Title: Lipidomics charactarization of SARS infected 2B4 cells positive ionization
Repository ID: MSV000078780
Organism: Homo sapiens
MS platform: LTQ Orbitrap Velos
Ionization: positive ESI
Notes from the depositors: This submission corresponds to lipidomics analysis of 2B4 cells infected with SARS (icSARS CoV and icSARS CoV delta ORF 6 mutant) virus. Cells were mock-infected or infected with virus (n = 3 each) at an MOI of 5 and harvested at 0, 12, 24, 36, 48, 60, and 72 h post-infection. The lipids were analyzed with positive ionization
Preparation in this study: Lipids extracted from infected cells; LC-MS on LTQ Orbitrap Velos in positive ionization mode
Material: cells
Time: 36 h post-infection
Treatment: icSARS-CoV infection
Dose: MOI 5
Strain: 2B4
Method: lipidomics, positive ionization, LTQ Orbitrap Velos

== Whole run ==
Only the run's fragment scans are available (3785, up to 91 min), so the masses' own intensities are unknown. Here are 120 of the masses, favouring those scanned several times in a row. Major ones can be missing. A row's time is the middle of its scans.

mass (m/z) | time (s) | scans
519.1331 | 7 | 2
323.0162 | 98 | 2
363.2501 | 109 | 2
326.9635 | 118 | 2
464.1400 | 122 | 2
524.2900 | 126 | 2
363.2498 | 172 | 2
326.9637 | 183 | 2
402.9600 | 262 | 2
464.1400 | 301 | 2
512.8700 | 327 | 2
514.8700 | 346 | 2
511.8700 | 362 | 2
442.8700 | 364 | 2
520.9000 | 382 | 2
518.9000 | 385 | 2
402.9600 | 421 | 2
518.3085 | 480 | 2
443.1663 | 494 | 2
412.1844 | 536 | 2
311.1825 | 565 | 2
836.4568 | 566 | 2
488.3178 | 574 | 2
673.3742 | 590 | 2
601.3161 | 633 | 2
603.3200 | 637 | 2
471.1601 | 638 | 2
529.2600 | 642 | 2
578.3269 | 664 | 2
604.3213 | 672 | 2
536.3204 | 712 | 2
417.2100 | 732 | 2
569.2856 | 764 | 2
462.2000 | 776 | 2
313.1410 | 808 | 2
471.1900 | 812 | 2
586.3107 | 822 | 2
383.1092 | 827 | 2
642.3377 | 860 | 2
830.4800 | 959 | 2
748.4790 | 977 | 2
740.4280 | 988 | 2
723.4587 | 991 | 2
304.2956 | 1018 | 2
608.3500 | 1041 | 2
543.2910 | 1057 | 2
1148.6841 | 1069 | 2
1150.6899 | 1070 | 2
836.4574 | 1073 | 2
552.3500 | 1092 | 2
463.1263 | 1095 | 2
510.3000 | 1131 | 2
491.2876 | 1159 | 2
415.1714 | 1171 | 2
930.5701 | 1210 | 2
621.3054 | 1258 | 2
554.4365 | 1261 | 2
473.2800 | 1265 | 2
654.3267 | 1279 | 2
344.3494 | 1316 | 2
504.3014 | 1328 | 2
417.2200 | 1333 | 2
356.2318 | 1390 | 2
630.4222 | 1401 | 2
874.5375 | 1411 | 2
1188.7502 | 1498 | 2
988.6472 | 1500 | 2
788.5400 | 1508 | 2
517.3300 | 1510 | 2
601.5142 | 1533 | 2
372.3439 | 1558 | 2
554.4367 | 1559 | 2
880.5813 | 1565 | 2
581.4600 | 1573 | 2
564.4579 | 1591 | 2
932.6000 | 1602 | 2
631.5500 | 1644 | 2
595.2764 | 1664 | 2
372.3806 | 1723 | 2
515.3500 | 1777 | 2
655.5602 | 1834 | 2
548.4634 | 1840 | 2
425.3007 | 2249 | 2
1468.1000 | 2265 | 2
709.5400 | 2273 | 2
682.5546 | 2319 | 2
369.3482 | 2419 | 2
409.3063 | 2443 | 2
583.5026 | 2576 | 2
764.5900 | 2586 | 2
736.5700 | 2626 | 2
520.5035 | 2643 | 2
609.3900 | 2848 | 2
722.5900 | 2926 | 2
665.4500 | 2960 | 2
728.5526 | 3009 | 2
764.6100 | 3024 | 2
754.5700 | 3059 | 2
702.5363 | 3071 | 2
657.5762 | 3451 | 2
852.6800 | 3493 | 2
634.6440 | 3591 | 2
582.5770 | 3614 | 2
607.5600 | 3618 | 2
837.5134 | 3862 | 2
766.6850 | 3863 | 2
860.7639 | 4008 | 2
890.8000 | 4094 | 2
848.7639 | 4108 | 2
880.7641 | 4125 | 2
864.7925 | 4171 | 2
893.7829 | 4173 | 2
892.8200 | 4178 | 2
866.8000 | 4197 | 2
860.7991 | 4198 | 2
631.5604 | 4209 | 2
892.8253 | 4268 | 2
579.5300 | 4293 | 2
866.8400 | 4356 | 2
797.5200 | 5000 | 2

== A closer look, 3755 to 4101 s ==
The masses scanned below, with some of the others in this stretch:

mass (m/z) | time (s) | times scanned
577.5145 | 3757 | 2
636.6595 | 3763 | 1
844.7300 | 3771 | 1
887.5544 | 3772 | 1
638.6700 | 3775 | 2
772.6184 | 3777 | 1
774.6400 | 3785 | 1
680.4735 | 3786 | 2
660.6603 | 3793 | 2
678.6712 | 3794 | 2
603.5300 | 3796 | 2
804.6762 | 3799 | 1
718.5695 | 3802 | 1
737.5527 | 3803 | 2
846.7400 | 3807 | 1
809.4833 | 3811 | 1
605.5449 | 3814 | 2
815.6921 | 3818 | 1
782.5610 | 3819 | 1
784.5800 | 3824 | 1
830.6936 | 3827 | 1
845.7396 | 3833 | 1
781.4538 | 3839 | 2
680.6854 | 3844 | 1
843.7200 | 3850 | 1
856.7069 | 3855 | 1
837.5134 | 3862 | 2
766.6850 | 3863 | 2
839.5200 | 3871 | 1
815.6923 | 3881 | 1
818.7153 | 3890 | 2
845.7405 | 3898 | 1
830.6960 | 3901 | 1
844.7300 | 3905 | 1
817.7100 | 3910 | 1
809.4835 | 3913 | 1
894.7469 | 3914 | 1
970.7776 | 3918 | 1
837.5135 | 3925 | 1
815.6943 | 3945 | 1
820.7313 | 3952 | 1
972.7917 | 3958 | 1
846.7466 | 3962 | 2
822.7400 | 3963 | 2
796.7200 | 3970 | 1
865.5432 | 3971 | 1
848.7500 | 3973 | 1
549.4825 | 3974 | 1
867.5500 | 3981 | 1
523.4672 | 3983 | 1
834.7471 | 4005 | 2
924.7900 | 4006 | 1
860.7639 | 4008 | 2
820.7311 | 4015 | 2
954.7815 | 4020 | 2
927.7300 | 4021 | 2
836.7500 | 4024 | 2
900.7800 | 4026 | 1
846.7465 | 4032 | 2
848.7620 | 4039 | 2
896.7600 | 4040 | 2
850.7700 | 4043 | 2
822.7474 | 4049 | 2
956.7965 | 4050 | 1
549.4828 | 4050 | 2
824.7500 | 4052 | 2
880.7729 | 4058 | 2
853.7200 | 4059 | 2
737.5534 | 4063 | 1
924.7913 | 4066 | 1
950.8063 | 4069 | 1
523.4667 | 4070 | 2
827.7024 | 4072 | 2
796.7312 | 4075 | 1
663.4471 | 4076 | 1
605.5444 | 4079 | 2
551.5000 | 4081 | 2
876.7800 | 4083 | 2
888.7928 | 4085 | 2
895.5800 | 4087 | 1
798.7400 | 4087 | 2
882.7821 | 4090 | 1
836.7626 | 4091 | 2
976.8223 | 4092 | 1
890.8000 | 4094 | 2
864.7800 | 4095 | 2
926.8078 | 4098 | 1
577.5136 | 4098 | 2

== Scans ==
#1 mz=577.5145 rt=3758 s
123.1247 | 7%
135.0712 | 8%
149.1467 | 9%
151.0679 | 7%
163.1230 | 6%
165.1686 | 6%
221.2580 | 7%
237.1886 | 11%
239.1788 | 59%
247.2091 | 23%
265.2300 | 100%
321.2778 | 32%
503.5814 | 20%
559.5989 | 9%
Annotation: Ion formula C37H69O4+; adduct and structure open. This scan alone may not settle the call.

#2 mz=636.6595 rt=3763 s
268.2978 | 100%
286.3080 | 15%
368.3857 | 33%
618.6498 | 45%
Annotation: [M+H]+ of C42H85NO2; a weak lead is N-[(2S,3R)-3-hydroxyoctadecan-2-yl]tetracosanamide, CCCCCCCCCCCCCCCCCCCCCCCC(=O)NC(C)C(O)CCCCCCCCCCCCCCC or something close to it. (p = 0.53).
Peak formulas, by exact mass:
- 268.2978: C18H38N+
- 286.3080: C18H40NO+
- 368.3857: C24H50NO+
- 618.6498: C42H84NO+ (H2O lost)

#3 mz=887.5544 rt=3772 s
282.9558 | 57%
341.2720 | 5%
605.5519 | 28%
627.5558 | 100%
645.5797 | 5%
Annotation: Likely formula C45H85O13P ([M+Na]+, ion C45H85NaO13P+). (p = 0.93) Class: Glycerophospholipids. This scan alone may not settle the call.

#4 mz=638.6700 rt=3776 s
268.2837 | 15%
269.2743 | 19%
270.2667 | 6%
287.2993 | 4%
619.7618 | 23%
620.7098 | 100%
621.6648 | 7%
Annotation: Reads as inorganic or metal-containing ion. This scan alone may not settle the call. (p = 0.65)

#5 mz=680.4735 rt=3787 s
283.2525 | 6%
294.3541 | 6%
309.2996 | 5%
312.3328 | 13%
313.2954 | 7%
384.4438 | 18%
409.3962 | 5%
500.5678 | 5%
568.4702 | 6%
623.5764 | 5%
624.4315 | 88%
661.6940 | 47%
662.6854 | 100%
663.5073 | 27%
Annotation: Ion formula probably C42H67NO4P+. Another ion of the same compound would help confirm this.

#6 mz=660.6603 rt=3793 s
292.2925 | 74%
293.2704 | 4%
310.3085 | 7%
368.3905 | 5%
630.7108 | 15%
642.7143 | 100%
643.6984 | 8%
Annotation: Ion formula C44H86NO2+; adduct and structure open. This scan alone may not settle the call. Much of the strong signal is not assigned to this ion.

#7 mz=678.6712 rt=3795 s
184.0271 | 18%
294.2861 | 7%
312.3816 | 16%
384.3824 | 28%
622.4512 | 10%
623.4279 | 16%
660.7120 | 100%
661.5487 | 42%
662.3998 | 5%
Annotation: Ion formula probably C44H88NO3+. This scan alone may not settle the call.

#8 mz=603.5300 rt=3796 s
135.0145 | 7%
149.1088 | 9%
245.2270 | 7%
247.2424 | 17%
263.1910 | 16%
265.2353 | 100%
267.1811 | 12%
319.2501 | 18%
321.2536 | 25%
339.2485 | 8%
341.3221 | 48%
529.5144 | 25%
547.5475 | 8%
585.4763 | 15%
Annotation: Ion formula probably C39H71O4+.

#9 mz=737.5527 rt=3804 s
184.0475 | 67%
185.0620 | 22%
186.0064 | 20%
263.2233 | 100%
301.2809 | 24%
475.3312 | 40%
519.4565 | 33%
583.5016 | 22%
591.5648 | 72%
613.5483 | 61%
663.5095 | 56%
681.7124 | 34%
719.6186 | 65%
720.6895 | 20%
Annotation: Ion formula probably C42H78N2O6P+. This scan alone may not settle the call.

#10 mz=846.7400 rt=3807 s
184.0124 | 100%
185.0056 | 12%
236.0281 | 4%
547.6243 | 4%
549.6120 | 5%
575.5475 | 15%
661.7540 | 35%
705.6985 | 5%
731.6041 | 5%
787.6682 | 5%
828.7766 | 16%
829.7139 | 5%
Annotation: Ion formula probably C49H102N2O6P+. The selected precursor is its M+1 isotope peak. (p = 0.65)

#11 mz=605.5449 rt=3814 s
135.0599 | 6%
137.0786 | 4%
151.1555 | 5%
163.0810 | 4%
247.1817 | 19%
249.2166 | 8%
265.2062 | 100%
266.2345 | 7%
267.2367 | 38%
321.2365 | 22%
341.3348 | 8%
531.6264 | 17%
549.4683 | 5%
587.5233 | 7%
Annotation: Ion formula C39H73O4+; adduct and structure open. This scan alone may not settle the call.

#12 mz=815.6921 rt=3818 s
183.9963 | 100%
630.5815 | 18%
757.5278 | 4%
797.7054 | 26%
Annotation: Ion formula probably C47H96N2O6P+. This scan alone may not settle the call.

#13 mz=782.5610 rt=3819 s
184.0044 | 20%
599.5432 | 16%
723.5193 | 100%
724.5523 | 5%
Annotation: Ion formula probably C42H82NNaO8P+. This scan alone may not settle the call.

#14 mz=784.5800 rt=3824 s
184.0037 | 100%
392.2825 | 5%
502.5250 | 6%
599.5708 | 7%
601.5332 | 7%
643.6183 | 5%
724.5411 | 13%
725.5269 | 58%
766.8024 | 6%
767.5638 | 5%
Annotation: Ion formula probably C44H83NO8P+. This scan alone may not settle the call.

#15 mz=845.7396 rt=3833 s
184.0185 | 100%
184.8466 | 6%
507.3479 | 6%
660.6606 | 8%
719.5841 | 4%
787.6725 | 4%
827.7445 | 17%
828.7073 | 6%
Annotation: Ion formula probably C49H102N2O6P+.

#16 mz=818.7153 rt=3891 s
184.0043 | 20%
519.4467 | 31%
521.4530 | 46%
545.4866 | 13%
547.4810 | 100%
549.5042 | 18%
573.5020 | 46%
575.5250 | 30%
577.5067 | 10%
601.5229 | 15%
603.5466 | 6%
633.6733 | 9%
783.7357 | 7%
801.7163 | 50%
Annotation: Ion formula probably C51H96NO6+.

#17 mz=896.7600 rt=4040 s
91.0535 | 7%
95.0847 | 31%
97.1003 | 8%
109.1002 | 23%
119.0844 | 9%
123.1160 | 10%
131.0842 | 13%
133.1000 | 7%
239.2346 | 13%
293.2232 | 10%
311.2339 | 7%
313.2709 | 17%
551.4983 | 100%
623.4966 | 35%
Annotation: [M+NH4]+ of TG 54:6, C57H98O6 (rule-based lipid annotation).
Peak formulas, by exact mass:
- 91.0535: C7H7+
- 95.0847: C7H11+
- 97.1003: C7H13+
- 109.1002: C8H13+
- 119.0844: C9H11+
- 123.1160: C9H15+
- 131.0842: C10H11+
- 133.1000: C10H13+
- 239.2346: C16H31O+
- 293.2232: C22H29+
- 311.2339: C22H31O+
- 313.2709: C19H37O3+
- 551.4983: C35H67O4+
- 623.4966: C41H67O4+

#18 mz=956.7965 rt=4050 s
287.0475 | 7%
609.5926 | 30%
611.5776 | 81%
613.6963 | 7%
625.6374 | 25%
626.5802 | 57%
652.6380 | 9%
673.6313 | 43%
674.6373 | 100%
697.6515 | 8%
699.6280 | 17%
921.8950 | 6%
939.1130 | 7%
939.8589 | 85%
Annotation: Ion formula probably C63H106NO5+. This scan alone may not settle the call. (p = 0.72).
Peak formulas, by exact mass:
- 609.5926: C43H77O+
- 673.6313: C44H83NO3+•
- 674.6373: C44H84NO3+
- 699.6280: C49H81NO+•

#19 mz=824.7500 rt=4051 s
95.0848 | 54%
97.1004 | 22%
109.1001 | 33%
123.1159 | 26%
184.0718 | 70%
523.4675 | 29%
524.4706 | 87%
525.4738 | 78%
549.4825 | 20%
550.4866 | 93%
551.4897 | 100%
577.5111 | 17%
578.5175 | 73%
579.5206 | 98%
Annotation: By mass alone: 123.1159 C9H15+, 109.1001 C8H13+, 97.1004 C7H13+, 95.0848 C7H11+.

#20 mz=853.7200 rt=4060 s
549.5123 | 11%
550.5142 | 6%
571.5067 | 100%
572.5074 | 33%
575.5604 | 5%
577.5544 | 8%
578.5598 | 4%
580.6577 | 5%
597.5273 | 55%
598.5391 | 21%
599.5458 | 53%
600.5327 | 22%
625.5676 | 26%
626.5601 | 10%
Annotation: Ion formula C53H98NaO6+; adduct and structure open. This scan alone may not settle the call.

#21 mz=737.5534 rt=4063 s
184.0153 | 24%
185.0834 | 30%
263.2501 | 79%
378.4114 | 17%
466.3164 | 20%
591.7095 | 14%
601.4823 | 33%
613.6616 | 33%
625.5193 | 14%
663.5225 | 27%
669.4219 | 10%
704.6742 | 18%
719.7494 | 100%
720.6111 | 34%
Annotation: Ion formula probably C42H78N2O6P+. This scan alone may not settle the call.

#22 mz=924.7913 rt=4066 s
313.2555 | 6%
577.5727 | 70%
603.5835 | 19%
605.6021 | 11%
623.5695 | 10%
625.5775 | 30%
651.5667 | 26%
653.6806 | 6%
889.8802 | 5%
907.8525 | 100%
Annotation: Ion formula probably C59H106NO6+.

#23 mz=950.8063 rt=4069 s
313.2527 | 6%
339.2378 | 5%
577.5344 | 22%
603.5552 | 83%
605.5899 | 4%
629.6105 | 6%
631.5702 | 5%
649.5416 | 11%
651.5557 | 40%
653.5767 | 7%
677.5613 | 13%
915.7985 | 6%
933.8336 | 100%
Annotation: Ion formula C61H108NO6+; adduct and structure open. This scan alone may not settle the call.

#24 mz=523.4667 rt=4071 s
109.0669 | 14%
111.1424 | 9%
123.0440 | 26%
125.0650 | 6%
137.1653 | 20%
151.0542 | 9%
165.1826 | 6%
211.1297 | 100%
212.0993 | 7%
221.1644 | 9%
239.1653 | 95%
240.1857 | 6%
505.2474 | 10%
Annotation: Ion formula C33H63O4+; adduct and structure open. This scan alone may not settle the call.

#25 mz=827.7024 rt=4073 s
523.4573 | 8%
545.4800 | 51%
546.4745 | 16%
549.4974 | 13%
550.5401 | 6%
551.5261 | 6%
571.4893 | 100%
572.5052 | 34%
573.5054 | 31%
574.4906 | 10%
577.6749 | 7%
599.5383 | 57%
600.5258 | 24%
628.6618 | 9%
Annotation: Likely formula C51H96O6 ([M+Na]+, ion C51H96NaO6+). This scan alone may not settle the call. (p = 0.92).
Peak formulas, by exact mass:
- 549.4974: C37H66NaO+
- 571.4893: C34H67O6+
- 573.5054: C34H69O6+

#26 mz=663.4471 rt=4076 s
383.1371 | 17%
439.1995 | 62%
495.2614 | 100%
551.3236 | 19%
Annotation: [M+H]+ of C42H63O4P; probably Tris(2,4-di-tert-butylphenyl)phosphate, CC(C)(C)c1ccc(OP(=O)(Oc2ccc(C(C)(C)C)cc2C(C)(C)C)Oc2ccc(C(C)(C)C)cc2C(C)(C)C)c(C(C)(C)C)c1 or a near isomer. (p = 0.83).
Chance of each structure for C42H63O4P [M+H]+:
- Tris(2,4-di-tert-butylphenyl)phosphate, CC(C)(C)c1ccc(OP(=O)(Oc2ccc(C(C)(C)C)cc2C(C)(C)C)Oc2ccc(C(C)(C)C)cc2C(C)(C)C)c(C(C)(C)C)c1 (43%)
- tris(3,5-ditert-butylphenyl) phosphate, CC(C)(C)c1cc(OP(=O)(Oc2cc(C(C)(C)C)cc(C(C)(C)C)c2)Oc2cc(C(C)(C)C)cc(C(C)(C)C)c2)cc(C(C)(C)C)c1 (3%)
- something else (54%)
Peak formulas, by exact mass:
- 383.1371: C22H24O4P+
- 439.1995: C26H32O4P+
- 495.2614: C30H40O4P+
- 551.3236: C34H48O4P+

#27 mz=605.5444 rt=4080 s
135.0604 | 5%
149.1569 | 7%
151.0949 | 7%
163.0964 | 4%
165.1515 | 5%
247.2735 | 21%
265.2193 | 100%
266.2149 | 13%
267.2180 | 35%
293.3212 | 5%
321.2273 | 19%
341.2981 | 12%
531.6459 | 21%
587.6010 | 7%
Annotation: Ion formula C39H73O4+; adduct and structure open. This scan alone may not settle the call.

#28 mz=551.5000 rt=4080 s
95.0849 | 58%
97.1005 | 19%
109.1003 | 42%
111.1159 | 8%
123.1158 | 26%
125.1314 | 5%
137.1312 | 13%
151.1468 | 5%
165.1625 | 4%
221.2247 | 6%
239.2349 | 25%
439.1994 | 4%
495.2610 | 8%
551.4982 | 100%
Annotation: Ion formula C35H67O4+; adduct and structure open. (p = 1.00).
Peak formulas, by exact mass:
- 95.0849: C7H11+
- 97.1005: C7H13+
- 109.1003: C8H13+
- 111.1159: C8H15+
- 123.1158: C9H15+
- 125.1314: C9H17+
- 137.1312: C10H17+
- 151.1468: C11H19+
- 165.1625: C12H21+
- 221.2247: C16H29+
- 239.2349: C16H31O+
- 551.4982: precursor

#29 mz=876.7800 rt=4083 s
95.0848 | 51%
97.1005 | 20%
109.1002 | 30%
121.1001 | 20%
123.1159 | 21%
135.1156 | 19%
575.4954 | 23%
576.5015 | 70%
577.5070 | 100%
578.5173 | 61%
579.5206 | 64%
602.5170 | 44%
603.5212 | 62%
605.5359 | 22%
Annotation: By mass alone: 135.1156 C10H15+, 123.1159 C9H15+, 121.1001 C9H13+, 109.1002 C8H13+, 97.1005 C7H13+, 95.0848 C7H11+.

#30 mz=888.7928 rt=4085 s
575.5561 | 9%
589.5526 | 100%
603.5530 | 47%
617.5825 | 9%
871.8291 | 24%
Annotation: Ion formula probably C56H106NO6+. (p = 0.51).
Peak formulas, by exact mass:
- 589.5526: C39H73O3+
- 617.5825: C41H77O3+

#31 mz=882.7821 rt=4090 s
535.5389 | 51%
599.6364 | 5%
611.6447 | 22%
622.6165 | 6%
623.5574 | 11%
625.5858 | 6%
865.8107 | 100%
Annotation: Ion formula probably C57H104NO5+. This scan alone may not settle the call. Much of the strong signal is not assigned to this ion.

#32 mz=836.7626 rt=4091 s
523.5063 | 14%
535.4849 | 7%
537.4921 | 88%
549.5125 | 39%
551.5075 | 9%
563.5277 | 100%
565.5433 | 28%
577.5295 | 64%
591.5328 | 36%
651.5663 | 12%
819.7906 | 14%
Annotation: Ion formula probably C52H102NO6+. This scan alone may not settle the call.

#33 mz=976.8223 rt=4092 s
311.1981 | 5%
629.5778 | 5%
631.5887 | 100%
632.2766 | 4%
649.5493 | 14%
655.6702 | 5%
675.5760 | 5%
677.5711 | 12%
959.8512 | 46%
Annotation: Ion formula C63H110NO6+; adduct and structure open. This scan alone may not settle the call.

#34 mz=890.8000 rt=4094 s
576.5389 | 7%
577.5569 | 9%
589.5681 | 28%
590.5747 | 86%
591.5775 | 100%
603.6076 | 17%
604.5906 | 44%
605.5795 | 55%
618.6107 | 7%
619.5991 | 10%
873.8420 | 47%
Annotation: Ion formula probably C56H106NO6+. The selected precursor is its M+2 isotope peak.

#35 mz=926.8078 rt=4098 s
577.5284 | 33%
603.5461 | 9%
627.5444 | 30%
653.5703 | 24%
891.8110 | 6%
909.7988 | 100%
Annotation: Ion formula probably C59H108NO6+. This scan alone may not settle the call.

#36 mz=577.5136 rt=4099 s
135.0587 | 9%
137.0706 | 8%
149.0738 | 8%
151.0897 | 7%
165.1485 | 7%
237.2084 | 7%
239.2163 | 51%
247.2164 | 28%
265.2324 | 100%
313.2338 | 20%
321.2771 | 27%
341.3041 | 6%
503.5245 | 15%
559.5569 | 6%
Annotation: Ion formula probably C37H69O4+.

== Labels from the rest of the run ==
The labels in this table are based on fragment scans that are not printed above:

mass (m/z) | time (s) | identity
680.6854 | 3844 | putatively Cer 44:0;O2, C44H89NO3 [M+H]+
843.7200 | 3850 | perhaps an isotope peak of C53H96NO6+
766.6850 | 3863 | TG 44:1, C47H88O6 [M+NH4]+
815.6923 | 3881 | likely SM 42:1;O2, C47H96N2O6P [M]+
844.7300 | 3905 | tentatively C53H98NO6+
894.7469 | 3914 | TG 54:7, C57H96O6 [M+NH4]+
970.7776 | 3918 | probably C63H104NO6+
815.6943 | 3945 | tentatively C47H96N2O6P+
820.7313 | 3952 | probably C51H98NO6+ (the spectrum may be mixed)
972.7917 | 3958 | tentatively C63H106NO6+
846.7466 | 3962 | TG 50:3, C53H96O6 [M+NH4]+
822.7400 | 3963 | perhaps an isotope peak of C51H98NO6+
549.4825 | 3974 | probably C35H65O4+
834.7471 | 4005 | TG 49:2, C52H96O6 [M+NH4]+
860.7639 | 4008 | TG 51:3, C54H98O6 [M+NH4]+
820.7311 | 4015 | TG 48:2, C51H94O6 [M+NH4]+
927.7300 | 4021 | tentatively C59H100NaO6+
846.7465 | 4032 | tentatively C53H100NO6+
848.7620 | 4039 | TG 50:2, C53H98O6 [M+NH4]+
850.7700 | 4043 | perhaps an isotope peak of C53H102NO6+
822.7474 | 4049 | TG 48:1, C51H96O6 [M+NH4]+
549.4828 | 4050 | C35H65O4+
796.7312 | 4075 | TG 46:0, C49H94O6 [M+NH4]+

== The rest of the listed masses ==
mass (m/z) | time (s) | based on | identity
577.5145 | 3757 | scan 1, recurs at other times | probably C37H69O4+ (perhaps background, or a peak's tail)
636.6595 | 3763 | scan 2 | tentatively N-[(2S,3R)-3-hydroxyoctadecan-2-yl]tetracosanamide or an isomer, C42H85NO2 [M+H]+
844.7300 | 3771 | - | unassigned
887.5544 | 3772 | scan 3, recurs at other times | probably C45H85O13P [M+Na]+ (perhaps background, or a peak's tail)
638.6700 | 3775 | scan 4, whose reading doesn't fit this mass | unassigned
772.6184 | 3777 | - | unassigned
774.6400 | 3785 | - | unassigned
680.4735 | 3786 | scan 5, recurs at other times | tentatively C42H67NO4P+ (perhaps background, or a peak's tail)
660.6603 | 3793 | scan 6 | probably C44H86NO2+ (the spectrum may be mixed)
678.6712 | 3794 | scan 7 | tentatively C44H88NO3+
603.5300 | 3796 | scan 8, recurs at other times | tentatively C39H71O4+ (perhaps background, or a peak's tail)
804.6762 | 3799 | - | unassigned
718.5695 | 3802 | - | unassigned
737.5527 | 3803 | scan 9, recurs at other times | tentatively C42H78N2O6P+ (perhaps background, or a peak's tail)
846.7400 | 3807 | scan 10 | perhaps an isotope peak of C49H102N2O6P+
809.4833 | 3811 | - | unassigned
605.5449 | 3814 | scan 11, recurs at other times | probably C39H73O4+ (perhaps background, or a peak's tail)
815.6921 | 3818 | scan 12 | tentatively C47H96N2O6P+
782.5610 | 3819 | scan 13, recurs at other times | tentatively C42H82NNaO8P+ (perhaps background, or a peak's tail)
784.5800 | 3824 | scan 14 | tentatively C44H83NO8P+
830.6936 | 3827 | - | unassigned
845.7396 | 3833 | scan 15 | tentatively C49H102N2O6P+
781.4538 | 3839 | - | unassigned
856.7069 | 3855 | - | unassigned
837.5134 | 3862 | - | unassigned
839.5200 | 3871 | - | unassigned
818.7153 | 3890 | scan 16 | tentatively C51H96NO6+
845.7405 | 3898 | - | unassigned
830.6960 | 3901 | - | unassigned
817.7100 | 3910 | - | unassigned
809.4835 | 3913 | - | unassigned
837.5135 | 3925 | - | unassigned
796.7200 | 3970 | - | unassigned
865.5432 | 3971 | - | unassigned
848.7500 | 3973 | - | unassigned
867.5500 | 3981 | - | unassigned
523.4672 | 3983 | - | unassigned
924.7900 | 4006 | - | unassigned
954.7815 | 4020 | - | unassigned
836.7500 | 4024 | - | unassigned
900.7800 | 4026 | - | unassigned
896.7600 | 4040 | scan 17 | TG 54:6, C57H98O6 [M+NH4]+
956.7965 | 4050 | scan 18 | tentatively C63H106NO5+
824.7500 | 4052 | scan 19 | unassigned
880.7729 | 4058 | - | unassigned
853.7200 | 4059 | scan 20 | probably C53H98NaO6+
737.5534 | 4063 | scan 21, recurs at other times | tentatively C42H78N2O6P+ (perhaps background, or a peak's tail)
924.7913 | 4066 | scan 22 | tentatively C59H106NO6+
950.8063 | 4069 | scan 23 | probably C61H108NO6+
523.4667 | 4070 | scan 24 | probably C33H63O4+
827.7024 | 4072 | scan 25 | probably C51H96O6 [M+Na]+
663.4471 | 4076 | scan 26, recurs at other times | likely Tris(2,4-di-tert-butylphenyl)phosphate or an isomer, C42H63O4P [M+H]+, usually a lab contaminant (perhaps background, or a peak's tail)
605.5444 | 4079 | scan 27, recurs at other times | probably C39H73O4+ (perhaps background, or a peak's tail)
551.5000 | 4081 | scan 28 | C35H67O4+
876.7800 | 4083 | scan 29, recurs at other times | unassigned (perhaps background, or a peak's tail)
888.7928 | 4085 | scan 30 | tentatively C56H106NO6+
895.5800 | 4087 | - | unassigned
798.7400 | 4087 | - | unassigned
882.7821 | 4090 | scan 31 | tentatively C57H104NO5+ (the spectrum may be mixed)
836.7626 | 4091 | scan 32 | tentatively C52H102NO6+
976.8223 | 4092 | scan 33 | probably C63H110NO6+
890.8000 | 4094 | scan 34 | perhaps an isotope peak of C56H106NO6+
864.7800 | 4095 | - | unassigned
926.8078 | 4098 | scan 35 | tentatively C59H108NO6+
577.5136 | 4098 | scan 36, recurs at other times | tentatively C37H69O4+ (perhaps background, or a peak's tail)